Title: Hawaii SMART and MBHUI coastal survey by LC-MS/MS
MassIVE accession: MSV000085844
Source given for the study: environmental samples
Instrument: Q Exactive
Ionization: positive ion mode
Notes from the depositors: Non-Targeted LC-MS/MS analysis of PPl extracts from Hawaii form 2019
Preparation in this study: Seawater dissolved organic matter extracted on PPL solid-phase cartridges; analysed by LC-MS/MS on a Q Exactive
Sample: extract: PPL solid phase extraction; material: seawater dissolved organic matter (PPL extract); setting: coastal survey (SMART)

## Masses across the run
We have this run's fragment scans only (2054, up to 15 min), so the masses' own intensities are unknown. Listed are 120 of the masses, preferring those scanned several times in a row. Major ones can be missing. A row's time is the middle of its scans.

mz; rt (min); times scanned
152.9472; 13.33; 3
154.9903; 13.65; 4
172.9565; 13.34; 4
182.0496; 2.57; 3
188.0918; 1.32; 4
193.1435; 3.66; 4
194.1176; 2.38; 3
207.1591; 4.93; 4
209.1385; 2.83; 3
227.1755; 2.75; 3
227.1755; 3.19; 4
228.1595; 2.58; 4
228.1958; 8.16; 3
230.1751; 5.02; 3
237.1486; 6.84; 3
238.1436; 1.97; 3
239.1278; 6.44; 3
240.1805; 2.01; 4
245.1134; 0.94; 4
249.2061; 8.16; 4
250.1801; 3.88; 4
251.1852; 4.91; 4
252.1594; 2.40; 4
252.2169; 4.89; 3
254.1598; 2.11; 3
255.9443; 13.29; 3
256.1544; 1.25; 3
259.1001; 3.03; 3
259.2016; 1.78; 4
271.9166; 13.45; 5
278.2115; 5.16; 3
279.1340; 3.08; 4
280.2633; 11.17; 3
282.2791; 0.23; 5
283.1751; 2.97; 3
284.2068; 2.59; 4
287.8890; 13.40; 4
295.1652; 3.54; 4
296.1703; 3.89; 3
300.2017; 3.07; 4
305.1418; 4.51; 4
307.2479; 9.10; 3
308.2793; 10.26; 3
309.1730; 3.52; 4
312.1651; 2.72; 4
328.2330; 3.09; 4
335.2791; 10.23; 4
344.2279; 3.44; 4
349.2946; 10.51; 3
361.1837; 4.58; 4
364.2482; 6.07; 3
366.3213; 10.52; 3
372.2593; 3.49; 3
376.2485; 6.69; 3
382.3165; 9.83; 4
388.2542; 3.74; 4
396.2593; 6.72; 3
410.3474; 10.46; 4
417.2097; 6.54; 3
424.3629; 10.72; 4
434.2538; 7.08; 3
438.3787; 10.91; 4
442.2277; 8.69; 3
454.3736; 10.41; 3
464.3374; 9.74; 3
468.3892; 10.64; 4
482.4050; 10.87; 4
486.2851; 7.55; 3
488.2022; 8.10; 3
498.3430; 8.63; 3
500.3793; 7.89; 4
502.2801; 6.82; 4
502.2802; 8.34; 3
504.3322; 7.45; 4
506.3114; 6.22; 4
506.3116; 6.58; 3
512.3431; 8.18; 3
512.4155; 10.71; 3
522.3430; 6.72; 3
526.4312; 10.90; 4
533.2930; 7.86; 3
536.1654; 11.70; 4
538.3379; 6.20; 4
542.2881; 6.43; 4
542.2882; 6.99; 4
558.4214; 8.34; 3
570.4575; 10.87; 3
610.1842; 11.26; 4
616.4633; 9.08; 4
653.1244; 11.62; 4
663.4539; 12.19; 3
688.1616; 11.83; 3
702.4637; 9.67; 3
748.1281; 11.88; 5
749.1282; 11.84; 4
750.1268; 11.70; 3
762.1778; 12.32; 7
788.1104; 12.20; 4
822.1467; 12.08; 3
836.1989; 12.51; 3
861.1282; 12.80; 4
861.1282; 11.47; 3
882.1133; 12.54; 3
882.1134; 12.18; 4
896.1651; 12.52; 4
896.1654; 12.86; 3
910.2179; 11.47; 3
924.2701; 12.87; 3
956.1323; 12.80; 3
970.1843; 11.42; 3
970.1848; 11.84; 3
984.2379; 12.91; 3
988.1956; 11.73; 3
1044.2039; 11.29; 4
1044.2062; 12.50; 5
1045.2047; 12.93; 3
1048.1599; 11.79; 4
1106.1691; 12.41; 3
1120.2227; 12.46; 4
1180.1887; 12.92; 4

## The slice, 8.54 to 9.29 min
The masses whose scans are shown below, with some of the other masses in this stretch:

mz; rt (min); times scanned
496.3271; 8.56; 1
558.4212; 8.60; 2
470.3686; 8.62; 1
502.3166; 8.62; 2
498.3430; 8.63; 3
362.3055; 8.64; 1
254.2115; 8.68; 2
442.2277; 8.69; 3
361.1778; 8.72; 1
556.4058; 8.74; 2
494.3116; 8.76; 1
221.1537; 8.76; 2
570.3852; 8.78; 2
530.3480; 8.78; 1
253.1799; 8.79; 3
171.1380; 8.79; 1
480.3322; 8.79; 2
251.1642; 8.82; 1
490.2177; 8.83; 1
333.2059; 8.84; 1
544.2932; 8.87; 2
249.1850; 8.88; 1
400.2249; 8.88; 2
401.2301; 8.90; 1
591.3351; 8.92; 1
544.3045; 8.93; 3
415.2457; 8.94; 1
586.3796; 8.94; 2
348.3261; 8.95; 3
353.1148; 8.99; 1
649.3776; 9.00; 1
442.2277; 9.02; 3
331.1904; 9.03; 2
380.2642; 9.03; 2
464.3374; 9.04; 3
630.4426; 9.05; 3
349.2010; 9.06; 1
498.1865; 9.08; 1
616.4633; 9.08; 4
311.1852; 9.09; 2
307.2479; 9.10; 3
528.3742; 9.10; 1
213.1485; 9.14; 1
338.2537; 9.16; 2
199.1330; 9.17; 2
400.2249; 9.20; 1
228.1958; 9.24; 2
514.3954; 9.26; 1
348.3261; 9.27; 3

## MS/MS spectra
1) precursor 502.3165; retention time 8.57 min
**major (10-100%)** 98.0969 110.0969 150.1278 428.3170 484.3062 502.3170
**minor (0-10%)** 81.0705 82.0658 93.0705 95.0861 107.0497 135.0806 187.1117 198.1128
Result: Composition C29H44NO6+; not identified further.
Fragment ions:
  81.0705 C6H9+
  93.0705 C7H9+
  98.0969 C6H12N+
  107.0497 C7H7O+
  110.0969 C7H12N+
  135.0806 C9H11O+
  150.1278 C10H16N+
  198.1128 C10H16NO3+
  428.3170 C27H42NO3+ (loss of C2H2O3)
  484.3062 C29H42NO5+ (loss of H2O)
  502.3170 C29H44NO6+ (precursor)

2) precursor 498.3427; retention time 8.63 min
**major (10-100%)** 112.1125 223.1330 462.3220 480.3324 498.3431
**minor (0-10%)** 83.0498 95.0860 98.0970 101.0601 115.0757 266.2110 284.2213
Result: C27H48NO7+; most likely C27H47NO7 as [M+H]+. No structure assigned. Likely class: Steroids and steroid derivatives.
Fragment ions:
  83.0498 C5H7O+
  101.0601 C5H9O2+
  112.1125 C7H14N+
  223.1330 C13H19O3+
  462.3220 C27H44NO5+ (loss of 2 H2O)
  480.3324 C27H46NO6+ (loss of H2O)
  498.3431 C27H48NO7+ (precursor)

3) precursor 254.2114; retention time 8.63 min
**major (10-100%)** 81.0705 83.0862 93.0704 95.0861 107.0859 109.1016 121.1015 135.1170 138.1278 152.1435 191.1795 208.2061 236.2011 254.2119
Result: Composition C15H28NO2+; not identified further.
Fragment ions:
  81.0705 C6H9+ (loss of C9H19NO2)
  83.0862 C6H11+ (loss of C9H17NO2)
  93.0704 C7H9+ (loss of C8H19NO2)
  95.0861 C7H11+ (loss of C8H17NO2)
  107.0859 C8H11+ (loss of C7H17NO2)
  109.1016 C8H13+ (loss of C7H15NO2)
  121.1015 C9H13+ (loss of C6H15NO2)
  135.1170 C10H15+ (loss of C5H13NO2)
  138.1278 C9H16N+ (loss of C6H12O2)
  152.1435 C10H18N+ (loss of C5H10O2)
  191.1795 C14H23+ (loss of CH5NO2)
  208.2061 C14H26N+ (loss of CH2O2)
  236.2011 C15H26NO+ (loss of H2O)
  254.2119 C15H28NO2+ (precursor)

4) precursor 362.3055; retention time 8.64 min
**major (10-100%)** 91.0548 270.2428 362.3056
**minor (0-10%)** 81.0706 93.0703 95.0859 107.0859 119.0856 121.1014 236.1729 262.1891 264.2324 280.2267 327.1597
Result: Composition C23H40NO2+; not identified further.
Fragment ions:
  81.0706 C6H9+
  91.0548 C7H7+
  93.0703 C7H9+
  95.0859 C7H11+
  107.0859 C8H11+
  119.0856 C9H11+
  121.1014 C9H13+
  264.2324 C17H30NO+ (loss of C6H10O)
  270.2428 C16H32NO2+ (loss of C7H8)
  280.2267 C17H30NO2+ (loss of C6H10)
  362.3056 C23H40NO2+ (precursor)

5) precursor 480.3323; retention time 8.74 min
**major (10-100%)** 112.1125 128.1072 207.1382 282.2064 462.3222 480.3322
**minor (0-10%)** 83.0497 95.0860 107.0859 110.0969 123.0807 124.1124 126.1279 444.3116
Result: Composition C27H46NO6+; not identified further.
Fragment ions:
  83.0497 C5H7O+
  95.0860 C7H11+
  107.0859 C8H11+
  110.0969 C7H12N+
  112.1125 C7H14N+
  123.0807 C8H11O+
  124.1124 C8H14N+
  126.1279 C8H16N+
  128.1072 C7H14NO+
  207.1382 C13H19O2+
  282.2064 C16H28NO3+ (loss of C11H18O3)
  444.3116 C27H42NO4+ (loss of 2 H2O)
  462.3222 C27H44NO5+ (loss of H2O)
  480.3322 C27H46NO6+ (precursor)

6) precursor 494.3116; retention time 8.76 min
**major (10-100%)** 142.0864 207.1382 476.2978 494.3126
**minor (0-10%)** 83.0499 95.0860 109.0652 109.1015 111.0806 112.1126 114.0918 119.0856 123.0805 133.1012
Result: Composition C27H44NO7+; not identified further.
Fragment ions:
  83.0499 C5H7O+
  112.1126 C7H14N+
  123.0805 C8H11O+
  142.0864 C7H12NO2+
  207.1382 C13H19O2+
  494.3126 C27H44NO7+ (precursor)

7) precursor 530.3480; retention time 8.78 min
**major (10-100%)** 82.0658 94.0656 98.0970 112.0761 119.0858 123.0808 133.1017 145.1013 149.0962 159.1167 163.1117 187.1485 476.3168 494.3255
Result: Composition C31H48NO6+; not identified further.
Fragment ions:
  82.0658 C5H8N+
  94.0656 C6H8N+
  98.0970 C6H12N+
  112.0761 C6H10NO+
  119.0858 C9H11+
  123.0808 C8H11O+
  133.1017 C10H13+
  145.1013 C11H13+
  149.0962 C10H13O+
  159.1167 C12H15+
  163.1117 C11H15O+
  187.1485 C14H19+
  476.3168 C31H42NO3+ (loss of 3 H2O)

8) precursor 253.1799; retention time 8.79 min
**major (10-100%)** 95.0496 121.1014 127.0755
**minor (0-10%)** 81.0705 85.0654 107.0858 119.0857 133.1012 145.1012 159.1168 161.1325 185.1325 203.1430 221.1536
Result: C15H25O3+; most likely C15H24O3 as [M+H]+. No structure assigned.
Fragment ions:
  81.0705 C6H9+ (loss of C9H16O3)
  85.0654 C5H9O+ (loss of C10H16O2)
  95.0496 C6H7O+ (loss of C9H18O2)
  119.0857 C9H11+ (loss of C6H14O3)
  121.1014 C9H13+ (loss of C6H12O3)
  127.0755 C7H11O2+ (loss of C8H14O)
  161.1325 C12H17+ (loss of C3H8O3)
  185.1325 C14H17+
  203.1430 C14H19O+
  221.1536 C14H21O2+ (loss of CH4O)

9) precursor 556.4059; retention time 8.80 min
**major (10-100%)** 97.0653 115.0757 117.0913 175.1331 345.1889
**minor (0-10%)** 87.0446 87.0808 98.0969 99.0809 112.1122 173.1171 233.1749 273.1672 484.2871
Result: C27H58NO10+; most likely C27H54O10 as [M+NH4]+. No structure assigned.
Fragment ions:
  97.0653 C6H9O+
  99.0809 C6H11O+
  115.0757 C6H11O2+
  117.0913 C6H13O2+
  173.1171 C9H17O3+
  175.1331 C9H19O3+
  233.1749 C12H25O4+

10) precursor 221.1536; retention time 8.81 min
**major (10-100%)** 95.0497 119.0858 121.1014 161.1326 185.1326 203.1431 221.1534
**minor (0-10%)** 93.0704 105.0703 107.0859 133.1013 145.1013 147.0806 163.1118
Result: Composition C14H21O2+; not identified further.
Fragment ions:
  93.0704 C7H9+ (loss of C7H12O2)
  95.0497 C6H7O+ (loss of C8H14O)
  105.0703 C8H9+ (loss of C6H12O2)
  107.0859 C8H11+ (loss of C6H10O2)
  119.0858 C9H11+ (loss of C5H10O2)
  121.1014 C9H13+ (loss of C5H8O2)
  133.1013 C10H13+ (loss of C4H8O2)
  145.1013 C11H13+ (loss of C3H8O2)
  147.0806 C10H11O+ (loss of C4H10O)
  161.1326 C12H17+ (loss of C2H4O2)
  163.1118 C11H15O+ (loss of C3H6O)
  185.1326 C14H17+ (loss of 2 H2O)
  203.1431 C14H19O+ (loss of H2O)
  221.1534 C14H21O2+ (precursor)

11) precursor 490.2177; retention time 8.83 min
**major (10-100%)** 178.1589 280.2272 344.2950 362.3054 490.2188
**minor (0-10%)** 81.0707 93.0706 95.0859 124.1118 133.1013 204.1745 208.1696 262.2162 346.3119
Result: Fragments with one fitting formula: 133.1013 C10H13+, 124.1118 C8H14N+, 95.0859 C7H11+, 93.0706 C7H9+, 81.0707 C6H9+.

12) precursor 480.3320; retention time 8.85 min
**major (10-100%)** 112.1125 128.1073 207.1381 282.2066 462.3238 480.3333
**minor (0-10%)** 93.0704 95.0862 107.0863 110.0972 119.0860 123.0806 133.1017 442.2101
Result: Composition C27H46NO6+; not identified further.
Fragment ions:
  93.0704 C7H9+
  95.0862 C7H11+
  107.0863 C8H11+
  110.0972 C7H12N+
  112.1125 C7H14N+
  119.0860 C9H11+
  123.0806 C8H11O+
  128.1073 C7H14NO+
  133.1017 C10H13+
  207.1381 C13H19O2+
  282.2066 C16H28NO3+ (loss of C11H18O3)
  462.3238 C27H44NO5+ (loss of H2O)
  480.3333 C27H46NO6+ (precursor)

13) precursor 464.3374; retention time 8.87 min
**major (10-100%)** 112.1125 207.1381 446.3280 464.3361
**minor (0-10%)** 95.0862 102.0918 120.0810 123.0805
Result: Best ion formula, uncertain: C27H46NO5+. Likely class: Steroids and steroid derivatives.
Fragment ions:
  112.1125 C7H14N+
  207.1381 C13H19O2+
  446.3280 C27H44NO4+ (loss of H2O)
  464.3361 C27H46NO5+ (precursor)

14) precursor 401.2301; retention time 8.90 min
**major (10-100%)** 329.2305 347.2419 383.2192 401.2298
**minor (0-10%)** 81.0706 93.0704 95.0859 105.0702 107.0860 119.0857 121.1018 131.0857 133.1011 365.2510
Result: C22H34NaO5+; most likely C22H34O5 as [M+Na]+. No structure assigned.
Fragment ions:
  81.0706 C6H9+
  93.0704 C7H9+
  95.0859 C7H11+
  105.0702 C8H9+
  107.0860 C8H11+
  119.0857 C9H11+
  121.1018 C9H13+
  131.0857 C10H11+
  133.1011 C10H13+
  383.2192 C22H32NaO4+ (loss of H2O)
  401.2298 C22H34NaO5+ (precursor)

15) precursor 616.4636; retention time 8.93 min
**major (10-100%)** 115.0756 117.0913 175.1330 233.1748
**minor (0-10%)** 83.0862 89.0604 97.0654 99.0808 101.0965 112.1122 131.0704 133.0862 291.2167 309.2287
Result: [M+NH4]+ of C30H62O11: PPG (10), CC(O)COC(C)COC(C)COC(C)COC(C)COC(C)COC(C)COC(C)COC(C)COC(C)CO, or an isomer much like it. Likely class: Organooxygen compounds.
Fragment ions:
  83.0862 C6H11+
  89.0604 C4H9O2+
  99.0808 C6H11O+
  101.0965 C6H13O+
  115.0756 C6H11O2+
  117.0913 C6H13O2+
  131.0704 C6H11O3+
  175.1330 C9H19O3+
  233.1748 C12H25O4+
Candidates for C30H62O11 [M+NH4]+, with the chance of each:
  PPG (10), CC(O)COC(C)COC(C)COC(C)COC(C)COC(C)COC(C)COC(C)COC(C)COC(C)CO 0.47
  CC(O)COC(C)COC(C)COC(C)COC(C)COCC(C)OCC(C)OCC(C)OCC(C)OCC(C)O 0.10
  something else 0.43

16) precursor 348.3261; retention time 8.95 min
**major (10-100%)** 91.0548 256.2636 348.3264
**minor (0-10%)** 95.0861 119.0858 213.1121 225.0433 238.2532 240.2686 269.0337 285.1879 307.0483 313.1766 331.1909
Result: Composition C23H42NO+; not identified further. Likely class: Benzene and substituted derivatives.
Fragment ions:
  91.0548 C7H7+
  119.0858 C9H11+
  238.2532 C16H32N+ (loss of C7H10O)
  240.2686 C16H34N+ (loss of C7H8O)
  256.2636 C16H34NO+ (loss of C7H8)
  348.3264 C23H42NO+ (precursor)

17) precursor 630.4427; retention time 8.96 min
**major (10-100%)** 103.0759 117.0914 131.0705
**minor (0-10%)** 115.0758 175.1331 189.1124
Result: C30H64NO12+; most likely C30H60O12 as [M+NH4]+. No structure assigned.
Fragment ions:
  103.0759 C5H11O2+
  115.0758 C6H11O2+
  117.0914 C6H13O2+
  131.0705 C6H11O3+
  175.1331 C9H19O3+
  189.1124 C9H17O4+
Candidates for C30H60O12 [M+NH4]+, with the chance of each:
  CC(O)COC(C)COC(C)COC(C)COC(C)COC(C)COC(C)COC(C)COC(C)COC(C)C(=O)O (in silico) 0.09
  CC(O)COC(C)COC(C)COC(C)COC(C)COC(C)COC(C)COC(C)COC(C)COCCC(=O)O 0.06
  something else 0.85

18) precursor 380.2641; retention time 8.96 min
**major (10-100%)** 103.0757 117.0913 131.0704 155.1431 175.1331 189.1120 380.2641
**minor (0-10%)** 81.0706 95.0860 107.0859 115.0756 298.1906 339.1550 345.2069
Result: C18H38NO7+; most likely C18H34O7 as [M+NH4]+. No structure assigned.
Fragment ions:
  81.0706 C6H9+
  95.0860 C7H11+
  103.0757 C5H11O2+
  107.0859 C8H11+
  115.0756 C6H11O2+
  117.0913 C6H13O2+
  131.0704 C6H11O3+
  155.1431 C10H19O+
  175.1331 C9H19O3+
  189.1120 C9H17O4+ (loss of C9H21NO3)
  380.2641 C18H38NO7+ (precursor)

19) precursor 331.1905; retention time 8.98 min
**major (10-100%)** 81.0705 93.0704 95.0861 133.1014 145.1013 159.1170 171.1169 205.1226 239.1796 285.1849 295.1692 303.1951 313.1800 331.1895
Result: Composition C20H27O4+; not identified further.
Fragment ions:
  81.0705 C6H9+
  93.0704 C7H9+
  95.0861 C7H11+
  133.1014 C10H13+ (loss of C10H14O4)
  145.1013 C11H13+ (loss of C9H14O4)
  159.1170 C12H15+ (loss of C8H12O4)
  171.1169 C13H15+ (loss of C7H12O4)
  205.1226 C13H17O2+ (loss of C7H10O2)
  239.1796 C18H23+ (loss of C2H4O4)
  285.1849 C19H25O2+ (loss of CH2O2)
  295.1692 C20H23O2+ (loss of 2 H2O)
  303.1951 C19H27O3+ (loss of CO)
  313.1800 C20H25O3+ (loss of H2O)
  331.1895 C20H27O4+ (precursor)

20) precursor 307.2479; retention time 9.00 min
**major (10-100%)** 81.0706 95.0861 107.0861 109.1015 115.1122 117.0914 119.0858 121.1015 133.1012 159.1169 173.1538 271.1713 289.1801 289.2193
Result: C16H35O5+; most likely C16H34O5 as [M+H]+. No structure assigned. Likely class: Organooxygen compounds.
Fragment ions:
  81.0706 C6H9+
  95.0861 C7H11+
  107.0861 C8H11+
  109.1015 C8H13+
  115.1122 C7H15O+ (loss of C9H20O4)
  117.0914 C6H13O2+ (loss of C10H22O3)
  119.0858 C9H11+
  121.1015 C9H13+
  133.1012 C10H13+
  159.1169 C12H15+
  173.1538 C10H21O2+ (loss of C6H14O3)
Candidates for C16H34O5 [M+H]+, with the chance of each:
  CCCCOCC(C)OCC(C)OCC(C)OCC(C)O 0.09
  2-[2-[2-(2-butoxypropoxy)propoxy]propoxy]propan-1-ol, CCCCOC(C)COC(C)COC(C)COC(C)CO 0.03
  something else 0.88

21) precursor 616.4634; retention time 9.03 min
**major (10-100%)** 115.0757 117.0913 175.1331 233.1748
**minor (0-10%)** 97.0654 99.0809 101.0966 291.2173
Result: [M+NH4]+ of C30H62O11: PPG (10), CC(O)COC(C)COC(C)COC(C)COC(C)COC(C)COC(C)COC(C)COC(C)COC(C)CO, or an isomer much like it. Likely class: Organooxygen compounds.
Fragment ions:
  97.0654 C6H9O+
  99.0809 C6H11O+
  101.0966 C6H13O+
  115.0757 C6H11O2+
  117.0913 C6H13O2+
  175.1331 C9H19O3+
  233.1748 C12H25O4+
Candidates for C30H62O11 [M+NH4]+, with the chance of each:
  PPG (10), CC(O)COC(C)COC(C)COC(C)COC(C)COC(C)COC(C)COC(C)COC(C)COC(C)CO 0.48
  CC(O)COC(C)COC(C)COC(C)COC(C)COCC(C)OCC(C)OCC(C)OCC(C)OCC(C)O 0.10
  something else 0.42

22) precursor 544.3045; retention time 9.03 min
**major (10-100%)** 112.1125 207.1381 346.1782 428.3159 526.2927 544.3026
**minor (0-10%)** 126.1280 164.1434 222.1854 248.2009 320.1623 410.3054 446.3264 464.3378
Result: Formula only (level 4): C27H46NO8P, [M+H]+.
Fragment ions:
  112.1125 C7H14N+
  126.1280 C8H16N+
  164.1434 C11H18N+
  207.1381 C13H19O2+
  222.1854 C14H24NO+
  248.2009 C16H26NO+
  320.1623 C14H27NO5P+
  346.1782 C16H29NO5P+ (loss of C11H18O3)
  446.3264 C27H44NO4+ (loss of H3PO4)
  464.3378 C27H46NO5+ (loss of HPO3)
  526.2927 C27H45NO7P+ (loss of H2O)
  544.3026 C27H47NO8P+ (precursor)

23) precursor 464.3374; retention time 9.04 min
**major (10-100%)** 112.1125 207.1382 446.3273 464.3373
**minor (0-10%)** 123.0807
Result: C27H46NO5+; most likely C27H45NO5 as [M+H]+. No structure assigned.
Fragment ions:
  112.1125 C7H14N+
  207.1382 C13H19O2+
  446.3273 C27H44NO4+ (loss of H2O)
  464.3373 C27H46NO5+ (precursor)
Candidates for C27H45NO5 [M+H]+, with the chance of each:
  CC1CCC2N(C1)CC1C(C(O)CC3(O)C1CC1C3CC(O)C3CC(O)CCC31C)C2(C)O 0.36
  something else 0.64

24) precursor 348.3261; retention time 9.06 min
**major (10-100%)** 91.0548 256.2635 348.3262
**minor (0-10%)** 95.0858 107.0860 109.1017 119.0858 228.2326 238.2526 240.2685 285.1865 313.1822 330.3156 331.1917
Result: Composition C23H42NO+; not identified further. Likely class: Benzene and substituted derivatives.
Fragment ions:
  91.0548 C7H7+
  119.0858 C9H11+
  238.2526 C16H32N+ (loss of C7H10O)
  240.2685 C16H34N+ (loss of C7H8O)
  256.2635 C16H34NO+ (loss of C7H8)
  348.3262 C23H42NO+ (precursor)

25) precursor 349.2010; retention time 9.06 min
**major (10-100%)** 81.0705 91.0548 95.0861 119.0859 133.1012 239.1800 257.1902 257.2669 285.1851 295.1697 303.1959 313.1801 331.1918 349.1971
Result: Tentatively Gibberellin A14, C=C1CC23CC1CCC2C1(C)CCC(O)C(C)(C(=O)O)C1C3C(=O)O (C20H28O5, [M+H]+).
Fragment ions:
  81.0705 C6H9+
  91.0548 C7H7+
  95.0861 C7H11+
  119.0859 C9H11+
  133.1012 C10H13+
  239.1800 C18H23+ (loss of C2H6O5)
  257.1902 C18H25O+ (loss of C2H4O4)
  285.1851 C19H25O2+ (loss of CH2O2 + H2O)
  295.1697 C20H23O2+ (loss of 3 H2O)
  303.1959 C19H27O3+ (loss of CH2O2)
  313.1801 C20H25O3+ (loss of 2 H2O)
  331.1918 C20H27O4+ (loss of H2O)
Candidates for C20H28O5 [M+H]+, with the chance of each:
  Gibberellin A14, C=C1CC23CC1CCC2C1(C)CCC(O)C(C)(C(=O)O)C1C3C(=O)O 0.50
  something else 0.50

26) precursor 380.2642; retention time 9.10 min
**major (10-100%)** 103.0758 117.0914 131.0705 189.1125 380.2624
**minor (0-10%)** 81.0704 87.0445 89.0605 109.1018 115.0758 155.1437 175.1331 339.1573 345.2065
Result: C18H38NO7+; most likely C18H34O7 as [M+NH4]+. No structure assigned.
Fragment ions:
  81.0704 C6H9+
  87.0445 C4H7O2+
  89.0605 C4H9O2+
  103.0758 C5H11O2+
  115.0758 C6H11O2+
  117.0914 C6H13O2+
  131.0705 C6H11O3+
  155.1437 C10H19O+
  175.1331 C9H19O3+
  189.1125 C9H17O4+ (loss of C9H21NO3)
  380.2624 C18H38NO7+ (precursor)

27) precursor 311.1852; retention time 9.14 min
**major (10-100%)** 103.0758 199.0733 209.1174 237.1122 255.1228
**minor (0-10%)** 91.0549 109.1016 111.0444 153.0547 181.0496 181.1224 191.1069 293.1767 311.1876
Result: Best ion formula, uncertain: C17H27O5+.
Fragment ions:
  103.0758 C5H11O2+
  111.0444 C6H7O2+
  153.0547 C8H9O3+ (loss of C9H18O2)
  181.0496 C9H9O4+ (loss of C8H18O)
  191.1069 C12H15O2+ (loss of C5H12O3)
  209.1174 C12H17O3+ (loss of C5H10O2)
  237.1122 C13H17O4+ (loss of C4H10O)
  255.1228 C13H19O5+ (loss of C4H8)
  311.1876 C17H27O5+ (precursor)

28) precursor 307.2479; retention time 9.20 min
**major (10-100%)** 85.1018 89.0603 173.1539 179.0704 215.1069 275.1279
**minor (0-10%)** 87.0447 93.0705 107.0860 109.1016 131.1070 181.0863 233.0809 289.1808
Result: C16H35O5+; most likely C16H34O5 as [M+H]+. No structure assigned.
Fragment ions:
  85.1018 C6H13+
  87.0447 C4H7O2+
  89.0603 C4H9O2+
  93.0705 C7H9+
  107.0860 C8H11+
  109.1016 C8H13+
  131.1070 C7H15O2+ (loss of C9H20O3)
  173.1539 C10H21O2+ (loss of C6H14O3)
Candidates for C16H34O5 [M+H]+, with the chance of each:
  CCCCCCCCOCCOCCOCCOCCO 0.13
  1-[2-[2-[2-(2-ethoxyethoxy)ethoxy]ethoxy]ethoxy]hexane, CCCCCCOCCOCCOCCOCCOCC 0.04
  something else 0.83

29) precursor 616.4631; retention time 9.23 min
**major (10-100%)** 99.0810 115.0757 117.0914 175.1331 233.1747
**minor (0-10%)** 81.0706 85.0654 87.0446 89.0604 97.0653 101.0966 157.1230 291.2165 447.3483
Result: [M+NH4]+ of C30H62O11: PPG (10), CC(O)COC(C)COC(C)COC(C)COC(C)COC(C)COC(C)COC(C)COC(C)COC(C)CO, or an isomer much like it. Likely class: Organooxygen compounds.
Fragment ions:
  81.0706 C6H9+
  89.0604 C4H9O2+
  97.0653 C6H9O+
  99.0810 C6H11O+
  101.0966 C6H13O+
  115.0757 C6H11O2+
  117.0914 C6H13O2+
  157.1230 C9H17O2+
  175.1331 C9H19O3+
  233.1747 C12H25O4+
Candidates for C30H62O11 [M+NH4]+, with the chance of each:
  PPG (10), CC(O)COC(C)COC(C)COC(C)COC(C)COC(C)COC(C)COC(C)COC(C)COC(C)CO 0.47
  CC(O)COC(C)COC(C)COC(C)COC(C)COCC(C)OCC(C)OCC(C)OCC(C)OCC(C)O 0.10
  something else 0.43

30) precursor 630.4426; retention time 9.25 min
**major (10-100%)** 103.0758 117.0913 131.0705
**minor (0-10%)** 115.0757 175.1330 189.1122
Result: C30H64NO12+; most likely C30H60O12 as [M+NH4]+. No structure assigned.
Fragment ions:
  103.0758 C5H11O2+
  115.0757 C6H11O2+
  117.0913 C6H13O2+
  131.0705 C6H11O3+
  175.1330 C9H19O3+
  189.1122 C9H17O4+
Candidates for C30H60O12 [M+NH4]+, with the chance of each:
  CC(O)COC(C)COC(C)COC(C)COC(C)COC(C)COC(C)COC(C)COC(C)COC(C)C(=O)O (in silico) 0.09
  CC(O)COC(C)COC(C)COC(C)COC(C)COC(C)COC(C)COC(C)COC(C)COCCC(=O)O 0.06
  something else 0.85

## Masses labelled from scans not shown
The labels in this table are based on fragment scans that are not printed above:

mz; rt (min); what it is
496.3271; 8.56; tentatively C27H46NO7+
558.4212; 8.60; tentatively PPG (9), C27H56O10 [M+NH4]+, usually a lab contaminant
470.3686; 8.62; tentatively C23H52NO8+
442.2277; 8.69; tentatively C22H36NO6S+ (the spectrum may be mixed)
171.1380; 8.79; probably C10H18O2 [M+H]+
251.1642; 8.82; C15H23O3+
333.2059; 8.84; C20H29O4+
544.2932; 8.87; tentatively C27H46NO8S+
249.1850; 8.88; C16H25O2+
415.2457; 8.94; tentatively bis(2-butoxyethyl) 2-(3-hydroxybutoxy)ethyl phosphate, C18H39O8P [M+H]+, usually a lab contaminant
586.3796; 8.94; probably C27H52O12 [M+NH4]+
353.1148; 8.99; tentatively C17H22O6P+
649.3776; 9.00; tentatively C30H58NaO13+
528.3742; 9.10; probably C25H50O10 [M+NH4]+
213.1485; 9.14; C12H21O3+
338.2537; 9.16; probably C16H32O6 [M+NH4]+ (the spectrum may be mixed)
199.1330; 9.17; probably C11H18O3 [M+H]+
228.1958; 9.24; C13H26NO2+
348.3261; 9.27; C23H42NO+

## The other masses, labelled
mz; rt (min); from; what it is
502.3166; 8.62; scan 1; C29H44NO6+
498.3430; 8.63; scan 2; probably C27H47NO7 [M+H]+
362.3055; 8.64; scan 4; C23H40NO2+
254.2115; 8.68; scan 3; C15H28NO2+
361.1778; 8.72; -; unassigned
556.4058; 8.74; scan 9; probably C27H54O10 [M+NH4]+
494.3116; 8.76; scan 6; C27H44NO7+
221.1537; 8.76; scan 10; C14H21O2+
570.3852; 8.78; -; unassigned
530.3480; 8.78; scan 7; C31H48NO6+
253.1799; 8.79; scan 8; probably C15H24O3 [M+H]+
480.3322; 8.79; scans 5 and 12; C27H46NO6+
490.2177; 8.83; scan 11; unassigned
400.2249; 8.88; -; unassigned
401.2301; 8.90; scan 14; probably C22H34O5 [M+Na]+
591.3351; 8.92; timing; probably [M+Na]+ of the molecule that gives 586.3796 (C27H52O12)
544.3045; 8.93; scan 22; probably C27H46NO8P [M+H]+
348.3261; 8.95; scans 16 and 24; C23H42NO+
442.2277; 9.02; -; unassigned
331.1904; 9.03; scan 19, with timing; probably [M+H-H2O]+ of the molecule that gives 349.2010 (tentatively Gibberellin A14)
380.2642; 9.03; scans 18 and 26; probably C18H34O7 [M+NH4]+
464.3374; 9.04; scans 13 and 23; probably C27H45NO5 [M+H]+
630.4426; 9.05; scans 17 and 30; probably C30H60O12 [M+NH4]+
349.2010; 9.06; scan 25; tentatively Gibberellin A14, C20H28O5 [M+H]+
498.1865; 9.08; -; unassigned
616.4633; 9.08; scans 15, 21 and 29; PPG (10) or an isomer, C30H62O11 [M+NH4]+, usually a lab contaminant
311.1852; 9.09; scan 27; tentatively C17H27O5+
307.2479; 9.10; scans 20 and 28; probably C16H34O5 [M+H]+
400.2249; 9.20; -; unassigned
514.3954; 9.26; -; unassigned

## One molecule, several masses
- At 8.94 min, 2 masses probably come from one molecule, C27H52O12: 586.3796 [M+NH4]+ and 591.3351 [M+Na]+.
- At 9.06 min, 2 masses probably come from one molecule, tentatively Gibberellin A14 (C20H28O5): 349.2010 [M+H]+ and 331.1904 [M+H-H2O]+.